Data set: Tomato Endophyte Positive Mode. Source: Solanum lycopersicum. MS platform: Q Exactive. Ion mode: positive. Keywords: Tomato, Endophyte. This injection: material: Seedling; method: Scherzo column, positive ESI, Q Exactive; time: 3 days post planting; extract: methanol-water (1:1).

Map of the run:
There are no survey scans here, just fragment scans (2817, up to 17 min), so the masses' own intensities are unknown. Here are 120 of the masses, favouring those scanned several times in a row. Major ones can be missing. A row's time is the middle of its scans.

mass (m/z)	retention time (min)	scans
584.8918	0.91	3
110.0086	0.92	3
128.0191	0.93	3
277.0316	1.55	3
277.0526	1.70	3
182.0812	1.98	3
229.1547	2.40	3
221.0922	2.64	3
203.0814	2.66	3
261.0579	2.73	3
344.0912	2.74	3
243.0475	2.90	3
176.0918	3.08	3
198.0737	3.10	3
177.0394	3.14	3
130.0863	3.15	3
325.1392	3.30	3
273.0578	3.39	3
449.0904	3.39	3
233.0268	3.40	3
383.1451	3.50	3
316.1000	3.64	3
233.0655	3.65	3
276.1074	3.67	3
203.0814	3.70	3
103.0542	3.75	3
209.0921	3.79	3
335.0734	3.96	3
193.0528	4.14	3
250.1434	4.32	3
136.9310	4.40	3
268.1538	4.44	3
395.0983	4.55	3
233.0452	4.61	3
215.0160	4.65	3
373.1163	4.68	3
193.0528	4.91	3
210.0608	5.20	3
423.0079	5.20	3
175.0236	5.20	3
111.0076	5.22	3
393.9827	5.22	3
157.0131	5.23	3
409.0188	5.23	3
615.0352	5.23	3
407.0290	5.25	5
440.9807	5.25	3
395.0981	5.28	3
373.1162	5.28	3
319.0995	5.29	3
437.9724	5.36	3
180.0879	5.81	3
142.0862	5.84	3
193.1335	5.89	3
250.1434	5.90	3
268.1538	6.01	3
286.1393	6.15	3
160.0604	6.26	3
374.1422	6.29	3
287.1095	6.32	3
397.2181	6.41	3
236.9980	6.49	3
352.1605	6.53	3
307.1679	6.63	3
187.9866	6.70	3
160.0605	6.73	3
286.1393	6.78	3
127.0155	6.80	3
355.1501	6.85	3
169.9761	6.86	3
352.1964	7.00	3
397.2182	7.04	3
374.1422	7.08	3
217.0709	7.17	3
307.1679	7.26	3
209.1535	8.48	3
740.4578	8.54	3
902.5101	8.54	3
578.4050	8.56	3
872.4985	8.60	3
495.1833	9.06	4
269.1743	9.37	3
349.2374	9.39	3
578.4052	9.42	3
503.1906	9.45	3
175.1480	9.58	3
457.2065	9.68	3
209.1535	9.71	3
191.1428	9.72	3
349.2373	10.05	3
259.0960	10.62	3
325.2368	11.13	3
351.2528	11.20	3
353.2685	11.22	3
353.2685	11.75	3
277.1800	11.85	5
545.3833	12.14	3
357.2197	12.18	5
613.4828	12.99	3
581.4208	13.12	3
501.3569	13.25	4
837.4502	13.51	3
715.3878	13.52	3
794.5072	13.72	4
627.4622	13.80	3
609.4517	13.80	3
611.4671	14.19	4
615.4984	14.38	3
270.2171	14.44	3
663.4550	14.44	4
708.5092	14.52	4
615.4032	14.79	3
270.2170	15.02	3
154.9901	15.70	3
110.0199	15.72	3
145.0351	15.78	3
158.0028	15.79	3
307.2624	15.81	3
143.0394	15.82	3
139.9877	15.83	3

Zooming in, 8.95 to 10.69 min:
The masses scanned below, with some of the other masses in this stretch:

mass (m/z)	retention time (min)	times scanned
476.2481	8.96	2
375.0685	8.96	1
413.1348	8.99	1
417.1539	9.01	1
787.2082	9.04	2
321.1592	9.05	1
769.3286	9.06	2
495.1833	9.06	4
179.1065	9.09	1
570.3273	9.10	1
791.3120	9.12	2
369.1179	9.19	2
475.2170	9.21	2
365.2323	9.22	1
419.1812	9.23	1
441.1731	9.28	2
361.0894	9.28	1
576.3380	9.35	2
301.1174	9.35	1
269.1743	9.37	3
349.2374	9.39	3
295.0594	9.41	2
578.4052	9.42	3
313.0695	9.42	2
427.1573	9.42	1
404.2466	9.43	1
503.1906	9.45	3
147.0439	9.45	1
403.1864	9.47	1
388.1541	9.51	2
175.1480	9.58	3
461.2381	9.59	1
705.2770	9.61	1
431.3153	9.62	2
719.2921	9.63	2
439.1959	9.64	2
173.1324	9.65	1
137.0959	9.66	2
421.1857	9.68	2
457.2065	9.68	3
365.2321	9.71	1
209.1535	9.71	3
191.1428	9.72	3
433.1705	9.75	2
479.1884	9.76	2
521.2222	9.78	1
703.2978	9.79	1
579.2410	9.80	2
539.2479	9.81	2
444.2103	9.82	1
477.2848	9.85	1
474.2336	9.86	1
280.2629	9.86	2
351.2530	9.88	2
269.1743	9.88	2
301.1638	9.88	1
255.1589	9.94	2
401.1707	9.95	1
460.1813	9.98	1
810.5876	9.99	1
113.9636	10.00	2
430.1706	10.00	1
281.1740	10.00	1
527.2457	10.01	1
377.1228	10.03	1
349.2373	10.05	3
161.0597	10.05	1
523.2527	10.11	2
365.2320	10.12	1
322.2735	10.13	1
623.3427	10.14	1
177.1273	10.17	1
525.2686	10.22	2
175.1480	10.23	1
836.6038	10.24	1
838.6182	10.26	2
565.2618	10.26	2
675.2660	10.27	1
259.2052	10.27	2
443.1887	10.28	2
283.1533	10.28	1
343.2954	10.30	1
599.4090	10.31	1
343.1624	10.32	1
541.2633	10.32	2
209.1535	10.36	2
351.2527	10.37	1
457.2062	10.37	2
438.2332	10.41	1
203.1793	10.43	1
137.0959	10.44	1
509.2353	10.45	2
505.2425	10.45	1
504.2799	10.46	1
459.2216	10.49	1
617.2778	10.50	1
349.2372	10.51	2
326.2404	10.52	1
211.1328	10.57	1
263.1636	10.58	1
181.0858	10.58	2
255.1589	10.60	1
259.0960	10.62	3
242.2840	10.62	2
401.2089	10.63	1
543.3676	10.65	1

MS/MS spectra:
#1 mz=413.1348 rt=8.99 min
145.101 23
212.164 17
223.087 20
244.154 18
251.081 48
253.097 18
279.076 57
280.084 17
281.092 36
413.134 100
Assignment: Neutral losses: C5H8O4 to 281.092. Small ions: 145.101 C11H13+. Ranked ion formulas (unconfirmed): C21H21N2O7+ 0.28.

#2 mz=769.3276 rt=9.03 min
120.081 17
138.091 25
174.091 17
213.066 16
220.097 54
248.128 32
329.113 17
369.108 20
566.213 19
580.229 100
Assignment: Small ions: 138.091 C8H12NO+, 120.081 C8H10N+.

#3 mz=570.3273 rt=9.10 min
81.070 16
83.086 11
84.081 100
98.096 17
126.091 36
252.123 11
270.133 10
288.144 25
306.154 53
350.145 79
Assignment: Likely formula C29H47NO10 ([M+H]+, ion C29H48NO10+).
Assigned peaks:
350.145 C14H24NO9+
306.154 C13H24NO7+
288.144 C13H22NO6+
270.133 C13H20NO5+
252.123 C13H18NO4+
126.091 C7H12NO+
98.096 C6H12N+
84.081 C5H10N+
83.086 C6H11+
81.070 C6H9+

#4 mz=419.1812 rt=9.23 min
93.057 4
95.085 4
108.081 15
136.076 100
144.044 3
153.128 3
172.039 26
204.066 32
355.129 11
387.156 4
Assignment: Ranked ion formulas (unconfirmed): C21H27N2O7+ 0.65. If right, neutral C21H26N2O7, [M+H]+. Under C21H27N2O7+: fragment formulas: 387.156 C20H23N2O6+, 355.129 C19H19N2O5+, 204.066 C11H10NO3+, 172.039 C10H6NO2+, 136.076 C8H10NO+, 108.081 C7H10N+.

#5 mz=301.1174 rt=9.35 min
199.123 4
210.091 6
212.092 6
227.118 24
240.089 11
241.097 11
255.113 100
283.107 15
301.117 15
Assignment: Likely formula C16H16N2O4 ([M+H]+, ion C16H17N2O4+).
Assigned peaks:
301.117 precursor
283.107 C16H15N2O3+ (loss of H2O)
255.113 C15H15N2O2+ (loss of CH2O2)
241.097 C14H13N2O2+ (loss of C2H4O2)
240.089 C14H12N2O2+•
227.118 C14H15N2O+ (loss of C2H2O3)
212.092 C10H14NO4+ (loss of C6H3N)
210.091 C14H12NO+ (loss of C2H5NO3)
199.123 C13H15N2+
Ranked candidates for C16H16N2O4 [M+H]+:
C=CC1=C(C)C(=CC2=C(C)C(=CCC(=O)O)C(=O)N2)NC1=O (in silico) (0.05)
C=CC1=C(C)C(=O)NC1=CC1=C(C)C(=CCC(=O)O)C(=O)N1 (in silico) (0.05)
none of these (0.90)

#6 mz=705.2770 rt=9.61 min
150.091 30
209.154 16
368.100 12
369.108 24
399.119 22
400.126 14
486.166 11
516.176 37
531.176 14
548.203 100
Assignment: Small ions: 150.091 C9H12NO+.

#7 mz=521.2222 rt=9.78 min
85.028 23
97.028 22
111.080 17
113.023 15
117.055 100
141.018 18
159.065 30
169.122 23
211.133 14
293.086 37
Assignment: Tentative composition C23H37O13+.
Assigned peaks:
293.086 C11H17O9+
211.133 C12H19O3+
169.122 C10H17O2+
159.065 C7H11O4+
141.018 C6H5O4+
117.055 C5H9O3+
113.023 C5H5O3+
111.080 C7H11O+
97.028 C5H5O2+
85.028 C4H5O2+

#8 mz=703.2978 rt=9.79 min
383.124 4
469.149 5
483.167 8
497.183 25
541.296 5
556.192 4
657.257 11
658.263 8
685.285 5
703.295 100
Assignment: Neutral losses: C2H6O to 657.257. Ranked ion formulas (unconfirmed): C37H43N4O10+ 0.15.

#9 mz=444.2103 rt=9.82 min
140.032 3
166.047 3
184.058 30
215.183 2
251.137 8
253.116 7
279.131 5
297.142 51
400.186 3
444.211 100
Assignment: Likely formula C21H31N3O6 ([M+Na]+, ion C21H31N3NaO6+).
Assigned peaks:
444.211 precursor
297.142 C12H22N2NaO5+
279.131 C12H20N2NaO4+
253.116 C10H18N2NaO4+
251.137 C11H20N2NaO3+
184.058 C6H11NNaO4+
166.047 C6H9NNaO3+
140.032 C4H7NNaO3+

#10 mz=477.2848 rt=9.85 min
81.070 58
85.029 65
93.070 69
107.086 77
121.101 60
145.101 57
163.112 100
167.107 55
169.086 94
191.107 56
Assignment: Tentative composition C27H41O7+.
Assigned peaks:
191.107 C12H15O2+
169.086 C9H13O3+
167.107 C10H15O2+
163.112 C11H15O+
145.101 C11H13+
121.101 C9H13+
107.086 C8H11+
93.070 C7H9+
85.029 C4H5O2+
81.070 C6H9+

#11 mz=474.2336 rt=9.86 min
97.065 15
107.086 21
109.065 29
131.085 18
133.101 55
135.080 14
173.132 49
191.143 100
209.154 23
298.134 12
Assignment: Likely formula C22H32O10 ([M+NH4]+, ion C22H36NO10+).
Assigned peaks:
209.154 C13H21O2+
191.143 C13H19O+
173.132 C13H17+
135.080 C9H11O+
133.101 C10H13+
131.085 C10H11+
109.065 C7H9O+
107.086 C8H11+
97.065 C6H9O+

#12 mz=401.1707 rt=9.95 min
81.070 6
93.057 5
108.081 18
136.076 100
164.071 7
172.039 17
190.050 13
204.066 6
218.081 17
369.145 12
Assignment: Likely formula C21H24N2O6 ([M+H]+, ion C21H25N2O6+).
Assigned peaks:
369.145 C20H21N2O5+ (loss of CH4O)
218.081 C12H12NO3+
204.066 C11H10NO3+
190.050 C10H8NO3+
172.039 C10H6NO2+
164.071 C9H10NO2+
136.076 C8H10NO+
108.081 C7H10N+
81.070 C6H9+

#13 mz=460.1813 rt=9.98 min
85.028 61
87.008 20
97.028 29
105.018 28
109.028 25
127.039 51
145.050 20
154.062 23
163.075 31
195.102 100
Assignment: Likely formula C20H26O11 ([M+NH4]+, ion C20H30NO11+).
Assigned peaks:
195.102 C11H15O3+
163.075 C10H11O2+
154.062 C8H10O3+•
145.050 C6H9O4+
127.039 C6H7O3+
109.028 C6H5O2+
105.018 C3H5O4+
97.028 C5H5O2+
87.008 C3H3O3+
85.028 C4H5O2+
Ranked candidates for C20H26O11 [M+NH4]+:
C=CCc1cc(OC)c(OC2OC(COC(=O)CC(=O)O)C(O)C(O)C2O)c(OC)c1 (in silico) (0.11)
none of these (0.89)

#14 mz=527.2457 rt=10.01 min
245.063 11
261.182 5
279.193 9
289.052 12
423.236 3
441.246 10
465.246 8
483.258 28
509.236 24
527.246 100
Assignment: Likely formula C24H40O11 ([M+Na]+, ion C24H40NaO11+).
Assigned peaks:
527.246 precursor
509.236 C24H38NaO10+ (loss of H2O)
483.258 C23H40NaO9+ (loss of CO2)
465.246 C23H38NaO8+ (loss of CH2O3)
441.246 C21H38NaO8+ (loss of C3H2O3)
423.236 C21H36NaO7+
289.052 C9H14NaO9+
279.193 C15H28NaO3+
261.182 C15H26NaO2+
245.063 C8H14NaO7+

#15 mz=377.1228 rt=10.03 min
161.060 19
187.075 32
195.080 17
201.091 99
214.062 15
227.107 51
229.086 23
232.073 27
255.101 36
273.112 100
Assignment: Likely formula C19H20O8 ([M+H]+, ion C19H21O8+).
Assigned peaks:
273.112 C16H17O4+
255.101 C16H15O3+
232.073 C13H12O4+•
229.086 C14H13O3+
227.107 C15H15O2+
214.062 C13H10O3+•
201.091 C13H13O2+
195.080 C14H11O+
187.075 C12H11O2+
161.060 C10H9O2+

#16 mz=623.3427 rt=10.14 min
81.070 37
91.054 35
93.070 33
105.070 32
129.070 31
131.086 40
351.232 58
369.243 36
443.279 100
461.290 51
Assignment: The ion is C33H51O11+.
Assigned peaks:
461.290 C27H41O6+
443.279 C27H39O5+
369.243 C24H33O3+
351.232 C24H31O2+
131.086 C10H11+
129.070 C10H9+
105.070 C8H9+
93.070 C7H9+
91.054 C7H7+
81.070 C6H9+

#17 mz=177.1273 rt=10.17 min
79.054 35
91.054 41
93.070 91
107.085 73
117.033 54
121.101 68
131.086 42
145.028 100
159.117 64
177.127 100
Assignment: The ion is C12H17O+.
Assigned peaks:
177.127 precursor
159.117 C12H15+ (loss of H2O)
131.086 C10H11+ (loss of C2H6O)
121.101 C9H13+ (loss of C3H4O)
107.085 C8H11+ (loss of C4H6O)
93.070 C7H9+ (loss of C5H8O)
91.054 C7H7+ (loss of C5H10O)
79.054 C6H7+ (loss of C6H10O)

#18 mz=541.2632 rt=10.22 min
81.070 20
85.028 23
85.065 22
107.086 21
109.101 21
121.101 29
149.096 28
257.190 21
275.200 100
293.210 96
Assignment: Likely formula C27H40O11 ([M+H]+, ion C27H41O11+).
Assigned peaks:
293.210 C18H29O3+
275.200 C18H27O2+
257.190 C18H25O+
149.096 C10H13O+
121.101 C9H13+
109.101 C8H13+
107.086 C8H11+
85.065 C5H9O+
85.028 C4H5O2+
81.070 C6H9+

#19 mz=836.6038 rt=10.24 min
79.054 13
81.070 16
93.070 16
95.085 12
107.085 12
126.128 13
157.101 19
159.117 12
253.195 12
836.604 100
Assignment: Small ions: 159.117 C12H15+, 157.101 C12H13+, 126.128 C8H16N+, 107.085 C8H11+, 95.085 C7H11+, 93.070 C7H9+, 81.070 C6H9+, 79.054 C6H7+.

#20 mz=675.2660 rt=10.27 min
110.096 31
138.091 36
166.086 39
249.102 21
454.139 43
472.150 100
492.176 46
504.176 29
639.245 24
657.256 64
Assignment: Likely formula C35H38N4O10 ([M+H]+, ion C35H39N4O10+).
Assigned peaks:
657.256 C35H37N4O9+ (loss of H2O)
639.245 C35H35N4O8+ (loss of 2 H2O)
504.176 C27H26N3O7+
492.176 C26H26N3O7+
472.150 C26H22N3O6+
454.139 C26H20N3O5+
249.102 C16H13N2O+
166.086 C9H12NO2+
138.091 C8H12NO+
110.096 C7H12N+

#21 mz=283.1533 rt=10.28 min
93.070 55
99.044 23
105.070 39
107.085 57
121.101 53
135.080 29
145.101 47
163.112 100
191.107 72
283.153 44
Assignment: Likely formula C15H22O5 ([M+H]+, ion C15H23O5+).
Assigned peaks:
283.153 precursor
191.107 C12H15O2+ (loss of C3H8O3)
163.112 C11H15O+
145.101 C11H13+
135.080 C9H11O+
121.101 C9H13+
107.085 C8H11+
105.070 C8H9+
99.044 C5H7O2+
93.070 C7H9+

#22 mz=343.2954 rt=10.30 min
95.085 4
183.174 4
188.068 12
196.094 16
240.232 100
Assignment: Neutral formula C19H38N2O3 ([M+H]+); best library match Lauramidopropyl betaine, SMILES CCCCCCCCCCCC(=O)NCCC[N+](C)(C)CC(=O)[O-]. Chain, branch and double-bond positions are not determined.
Assigned peaks:
240.232 C15H30NO+
183.174 C12H23O+
95.085 C7H11+

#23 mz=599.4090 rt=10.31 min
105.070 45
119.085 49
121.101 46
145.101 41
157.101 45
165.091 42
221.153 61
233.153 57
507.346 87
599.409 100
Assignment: Tentative composition C40H55O4+.
Assigned peaks:
599.409 precursor
507.346 C33H47O4+ (loss of C7H8)
233.153 C15H21O2+
221.153 C14H21O2+
165.091 C10H13O2+
157.101 C12H13+
145.101 C11H13+
121.101 C9H13+
119.085 C9H11+
105.070 C8H9+

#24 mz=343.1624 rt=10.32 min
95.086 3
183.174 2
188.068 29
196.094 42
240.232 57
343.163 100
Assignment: Likely formula C17H24N2O4 ([M+Na]+, ion C17H24N2NaO4+).
Assigned peaks:
343.163 precursor
196.094 C8H15NNaO3+
188.068 C9H11NNaO2+
95.086 C7H11+
Ranked candidates for C17H24N2O4 [M+Na]+:
CC(=O)NC(CC(C)C)C(=O)NC(Cc1ccccc1)C(=O)O (0.10)
none of these (0.90)

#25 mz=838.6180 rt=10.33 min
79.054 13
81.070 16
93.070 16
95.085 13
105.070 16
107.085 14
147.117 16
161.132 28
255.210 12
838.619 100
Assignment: Small ions: 161.132 C12H17+, 147.117 C11H15+, 107.085 C8H11+, 105.070 C8H9+, 95.085 C7H11+, 93.070 C7H9+, 81.070 C6H9+, 79.054 C6H7+.

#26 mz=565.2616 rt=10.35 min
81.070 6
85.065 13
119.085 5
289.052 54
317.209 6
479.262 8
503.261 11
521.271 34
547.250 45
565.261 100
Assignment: Likely formula C27H42O11 ([M+Na]+, ion C27H42NaO11+).
Assigned peaks:
565.261 precursor
547.250 C27H40NaO10+ (loss of H2O)
521.271 C26H42NaO9+ (loss of CO2)
503.261 C26H40NaO8+ (loss of CH2O3)
479.262 C24H40NaO8+ (loss of C3H2O3)
317.209 C18H30NaO3+
289.052 C9H14NaO9+
119.085 C9H11+
85.065 C5H9O+
81.070 C6H9+

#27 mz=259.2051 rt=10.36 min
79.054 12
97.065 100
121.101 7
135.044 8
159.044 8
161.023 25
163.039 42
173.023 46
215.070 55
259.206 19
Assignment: The ion is C18H27O+.

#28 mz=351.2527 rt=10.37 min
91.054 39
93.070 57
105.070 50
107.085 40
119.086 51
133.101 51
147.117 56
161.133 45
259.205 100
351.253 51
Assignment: Likely formula C21H34O4 ([M+H]+, ion C21H35O4+).
Assigned peaks:
351.253 precursor
259.205 C18H27O+ (loss of C3H8O3)
161.133 C12H17+
147.117 C11H15+
133.101 C10H13+
119.086 C9H11+
107.085 C8H11+
105.070 C8H9+
93.070 C7H9+
91.054 C7H7+

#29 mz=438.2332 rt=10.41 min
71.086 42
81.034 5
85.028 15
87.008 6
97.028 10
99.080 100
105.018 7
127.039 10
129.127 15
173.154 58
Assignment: Likely formula C19H32O10 ([M+NH4]+, ion C19H36NO10+).
Assigned peaks:
173.154 C10H21O2+
129.127 C8H17O+
127.039 C6H7O3+
105.018 C3H5O4+
99.080 C6H11O+
97.028 C5H5O2+
87.008 C3H3O3+
85.028 C4H5O2+
81.034 C5H5O+
71.086 C5H11+

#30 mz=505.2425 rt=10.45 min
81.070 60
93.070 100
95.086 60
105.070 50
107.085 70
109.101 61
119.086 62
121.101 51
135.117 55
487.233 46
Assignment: The ion is C27H37O9+.
Assigned peaks:
487.233 C27H35O8+ (loss of H2O)
135.117 C10H15+
121.101 C9H13+
119.086 C9H11+
109.101 C8H13+
107.085 C8H11+
105.070 C8H9+
95.086 C7H11+
93.070 C7H9+
81.070 C6H9+

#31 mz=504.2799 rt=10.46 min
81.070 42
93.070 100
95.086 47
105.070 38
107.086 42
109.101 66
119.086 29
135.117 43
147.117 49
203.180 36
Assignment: Likely formula C24H38O10 ([M+NH4]+, ion C24H42NO10+).
Assigned peaks:
203.180 C15H23+
147.117 C11H15+
135.117 C10H15+
119.086 C9H11+
109.101 C8H13+
107.086 C8H11+
105.070 C8H9+
95.086 C7H11+
93.070 C7H9+
81.070 C6H9+

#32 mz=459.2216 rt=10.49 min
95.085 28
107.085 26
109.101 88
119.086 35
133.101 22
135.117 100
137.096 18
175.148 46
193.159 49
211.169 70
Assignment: Tentatively CC1=CC(=O)CC(C)(C)C1CCC(C)OC1OC(COC(=O)CC(=O)O)C(O)C(O)C1O or a related isomer (C22H34O10, [M+H]+).
Assigned peaks:
211.169 C13H23O2+
193.159 C13H21O+
175.148 C13H19+
137.096 C9H13O+
135.117 C10H15+
133.101 C10H13+
119.086 C9H11+
109.101 C8H13+
107.085 C8H11+
95.085 C7H11+
Ranked candidates for C22H34O10 [M+H]+:
CC1=CC(=O)CC(C)(C)C1CCC(C)OC1OC(COC(=O)CC(=O)O)C(O)C(O)C1O (0.39)
none of these (0.61)

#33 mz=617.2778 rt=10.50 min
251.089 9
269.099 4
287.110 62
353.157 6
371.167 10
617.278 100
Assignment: Tentatively CC(C)CC(=O)OC1C(CO)OC(OC2(CO)OC(CO)C(O)C2O)C(OC(=O)CC(C)C)C1OC(=O)CC(C)C or a related isomer (C27H46O14, [M+Na]+).
Assigned peaks:
617.278 precursor
371.167 C16H28NaO8+
353.157 C16H26NaO7+
287.110 C11H20NaO7+
269.099 C11H18NaO6+
251.089 C11H16NaO5+

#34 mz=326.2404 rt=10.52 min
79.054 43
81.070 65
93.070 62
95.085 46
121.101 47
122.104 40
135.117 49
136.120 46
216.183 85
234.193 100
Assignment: The ion is C19H33O4+. The selected precursor is its M+1 isotope peak.

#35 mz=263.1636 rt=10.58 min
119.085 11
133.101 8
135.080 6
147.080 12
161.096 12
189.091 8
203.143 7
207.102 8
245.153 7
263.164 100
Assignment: The ion is C16H23O3+.
Assigned peaks:
263.164 precursor
245.153 C16H21O2+ (loss of H2O)
207.102 C12H15O3+ (loss of C4H8)
203.143 C14H19O+ (loss of C2H4O2)
189.091 C12H13O2+ (loss of C4H10O)
161.096 C11H13O+
147.080 C10H11O+
135.080 C9H11O+
133.101 C10H13+
119.085 C9H11+

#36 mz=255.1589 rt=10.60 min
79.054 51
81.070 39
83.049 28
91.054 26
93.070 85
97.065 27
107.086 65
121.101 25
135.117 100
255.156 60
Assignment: Ranked ion formulas (unconfirmed): C14H23O4+ 0.89. Under C14H23O4+: assigned product ions: 135.117 C10H15+, 121.101 C9H13+, 107.086 C8H11+, 97.065 C6H9O+, 93.070 C7H9+, 91.054 C7H7+, 83.049 C5H7O+, 81.070 C6H9+, 79.054 C6H7+.

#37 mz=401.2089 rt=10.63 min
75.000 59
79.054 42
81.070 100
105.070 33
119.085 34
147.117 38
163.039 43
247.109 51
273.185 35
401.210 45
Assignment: Tentative composition C22H34KO4+. This ion alone may not settle the call.
Assigned peaks:
401.210 precursor
273.185 C18H25O2+
247.109 C13H20KO2+
163.039 C9H7O3+
147.117 C11H15+
119.085 C9H11+
105.070 C8H9+
81.070 C6H9+
79.054 C6H7+

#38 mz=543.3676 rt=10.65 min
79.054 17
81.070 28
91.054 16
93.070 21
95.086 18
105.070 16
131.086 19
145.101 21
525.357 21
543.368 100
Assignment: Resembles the [M+H]+ spectrum of 3-O-Acetyl-16alpha-hydroxytrametenolic acid (CC(=O)OC1CCC2(C)C3=C(CCC2C1(C)C)C1(C)CC(O)C(C(CCC=C(C)C)C(=O)O)C1(C)CC3, m/z 515.3731); the precursor differs by +CO. Ion C33H51O6+, neutral C33H50O6. The formula is firmer than the structure.
Assigned peaks:
543.368 precursor
145.101 C11H13+
131.086 C10H11+
105.070 C8H9+
95.086 C7H11+
93.070 C7H9+
91.054 C7H7+
81.070 C6H9+
79.054 C6H7+

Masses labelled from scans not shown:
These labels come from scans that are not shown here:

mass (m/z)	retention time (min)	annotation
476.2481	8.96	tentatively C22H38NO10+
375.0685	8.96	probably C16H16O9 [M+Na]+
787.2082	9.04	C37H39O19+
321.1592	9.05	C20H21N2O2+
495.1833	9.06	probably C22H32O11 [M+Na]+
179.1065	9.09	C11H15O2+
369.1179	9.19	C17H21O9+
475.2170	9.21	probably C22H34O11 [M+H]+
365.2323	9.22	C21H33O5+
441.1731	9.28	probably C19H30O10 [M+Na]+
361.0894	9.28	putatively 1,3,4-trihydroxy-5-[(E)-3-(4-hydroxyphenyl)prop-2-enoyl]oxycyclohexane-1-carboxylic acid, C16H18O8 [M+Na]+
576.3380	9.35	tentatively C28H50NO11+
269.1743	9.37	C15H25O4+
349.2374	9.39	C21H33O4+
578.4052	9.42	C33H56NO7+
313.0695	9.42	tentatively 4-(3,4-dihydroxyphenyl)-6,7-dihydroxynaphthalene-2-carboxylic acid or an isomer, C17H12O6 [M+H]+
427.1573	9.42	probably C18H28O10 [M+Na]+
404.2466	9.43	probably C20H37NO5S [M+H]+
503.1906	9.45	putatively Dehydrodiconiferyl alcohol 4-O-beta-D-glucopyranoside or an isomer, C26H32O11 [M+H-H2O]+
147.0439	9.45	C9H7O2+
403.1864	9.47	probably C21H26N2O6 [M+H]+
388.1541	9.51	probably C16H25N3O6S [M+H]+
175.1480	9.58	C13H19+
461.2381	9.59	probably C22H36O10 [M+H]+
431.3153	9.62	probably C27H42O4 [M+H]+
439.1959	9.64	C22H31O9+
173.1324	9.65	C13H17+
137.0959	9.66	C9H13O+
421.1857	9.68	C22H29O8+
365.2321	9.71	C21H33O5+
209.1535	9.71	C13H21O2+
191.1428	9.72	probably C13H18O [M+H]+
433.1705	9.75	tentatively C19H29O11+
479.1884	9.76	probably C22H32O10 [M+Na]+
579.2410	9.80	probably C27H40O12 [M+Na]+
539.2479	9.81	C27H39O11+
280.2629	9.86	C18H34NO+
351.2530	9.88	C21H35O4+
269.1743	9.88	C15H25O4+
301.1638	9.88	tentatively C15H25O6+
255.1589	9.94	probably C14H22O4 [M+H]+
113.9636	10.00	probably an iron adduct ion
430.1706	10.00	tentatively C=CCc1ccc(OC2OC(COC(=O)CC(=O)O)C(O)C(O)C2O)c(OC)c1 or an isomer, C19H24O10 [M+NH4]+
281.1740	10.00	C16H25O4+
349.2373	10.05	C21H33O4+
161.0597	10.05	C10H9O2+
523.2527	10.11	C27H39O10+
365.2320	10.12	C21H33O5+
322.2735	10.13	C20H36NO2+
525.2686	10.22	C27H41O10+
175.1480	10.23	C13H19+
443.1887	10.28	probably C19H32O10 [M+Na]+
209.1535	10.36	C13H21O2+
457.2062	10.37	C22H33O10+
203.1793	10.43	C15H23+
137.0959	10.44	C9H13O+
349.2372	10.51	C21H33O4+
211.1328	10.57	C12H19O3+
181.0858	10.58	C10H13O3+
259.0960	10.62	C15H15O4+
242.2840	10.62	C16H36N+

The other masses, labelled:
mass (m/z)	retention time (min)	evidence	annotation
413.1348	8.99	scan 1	unlabelled
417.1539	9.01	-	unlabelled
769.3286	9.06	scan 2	unlabelled
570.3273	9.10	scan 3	probably C29H47NO10 [M+H]+
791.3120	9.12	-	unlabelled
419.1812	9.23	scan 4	unlabelled
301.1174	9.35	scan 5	probably C16H16N2O4 [M+H]+
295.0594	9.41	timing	probably [M+H-H2O]+ of the molecule that gives 313.0695 (C17H12O6)
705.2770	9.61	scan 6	unlabelled
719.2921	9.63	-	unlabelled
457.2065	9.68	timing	probably [M+H]+ of the molecule that gives 479.1884 (C22H32O10)
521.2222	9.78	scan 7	tentatively C23H37O13+
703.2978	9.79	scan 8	unlabelled
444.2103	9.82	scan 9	probably C21H31N3O6 [M+Na]+
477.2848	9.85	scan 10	tentatively C27H41O7+
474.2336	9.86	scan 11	probably C22H32O10 [M+NH4]+
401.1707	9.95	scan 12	probably C21H24N2O6 [M+H]+
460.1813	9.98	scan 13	probably C20H26O11 [M+NH4]+
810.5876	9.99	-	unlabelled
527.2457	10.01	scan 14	probably C24H40O11 [M+Na]+
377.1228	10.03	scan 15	probably C19H20O8 [M+H]+
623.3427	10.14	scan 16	C33H51O11+
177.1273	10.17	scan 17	C12H17O+
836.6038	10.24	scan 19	unlabelled
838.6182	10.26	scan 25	unlabelled
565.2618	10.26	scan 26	probably C27H42O11 [M+Na]+
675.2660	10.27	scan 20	probably C35H38N4O10 [M+H]+
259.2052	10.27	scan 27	probably C18H27O+
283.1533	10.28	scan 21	probably C15H22O5 [M+H]+
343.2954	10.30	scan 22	putatively Lauramidopropyl betaine or an isomer, C19H38N2O3 [M+H]+, usually a lab contaminant
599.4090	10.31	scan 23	tentatively C40H55O4+
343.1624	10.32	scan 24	probably C17H24N2O4 [M+Na]+
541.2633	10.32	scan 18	probably C27H40O11 [M+H]+
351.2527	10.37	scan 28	probably C21H34O4 [M+H]+
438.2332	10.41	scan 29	probably C19H32O10 [M+NH4]+
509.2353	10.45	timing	probably [M+Na]+ of the molecule that gives 504.2799 (C24H38O10)
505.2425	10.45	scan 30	C27H37O9+
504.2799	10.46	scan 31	probably C24H38O10 [M+NH4]+
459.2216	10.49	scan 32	tentatively CC1=CC(=O)CC(C)(C)C1CCC(C)OC1OC(COC(=O)CC(=O)O)C(O)C(O)C1O or an isomer, C22H34O10 [M+H]+
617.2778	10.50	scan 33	tentatively CC(C)CC(=O)OC1C(CO)OC(OC2(CO)OC(CO)C(O)C2O)C(OC(=O)CC(C)C)C1OC(=O)CC(C)C or an isomer, C27H46O14 [M+Na]+
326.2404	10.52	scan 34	perhaps an isotope peak of C19H33O4+
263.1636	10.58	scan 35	C16H23O3+
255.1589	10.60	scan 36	unlabelled
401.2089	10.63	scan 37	tentatively C22H34KO4+
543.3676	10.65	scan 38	probably C33H50O6 [M+H]+

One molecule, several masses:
- At 9.42 min, 2 masses probably come from one molecule, tentatively 4-(3,4-dihydroxyphenyl)-6,7-dihydroxynaphthalene-2-carboxylic acid or an isomer (C17H12O6): 313.0695 [M+H]+ and 295.0594 [M+H-H2O]+.
- At 9.76 min, 2 masses probably come from one molecule, C22H32O10: 479.1884 [M+Na]+ and 457.2065 [M+H]+.
- At 10.46 min, 2 masses probably come from one molecule, C24H38O10: 504.2799 [M+NH4]+ and 509.2353 [M+Na]+.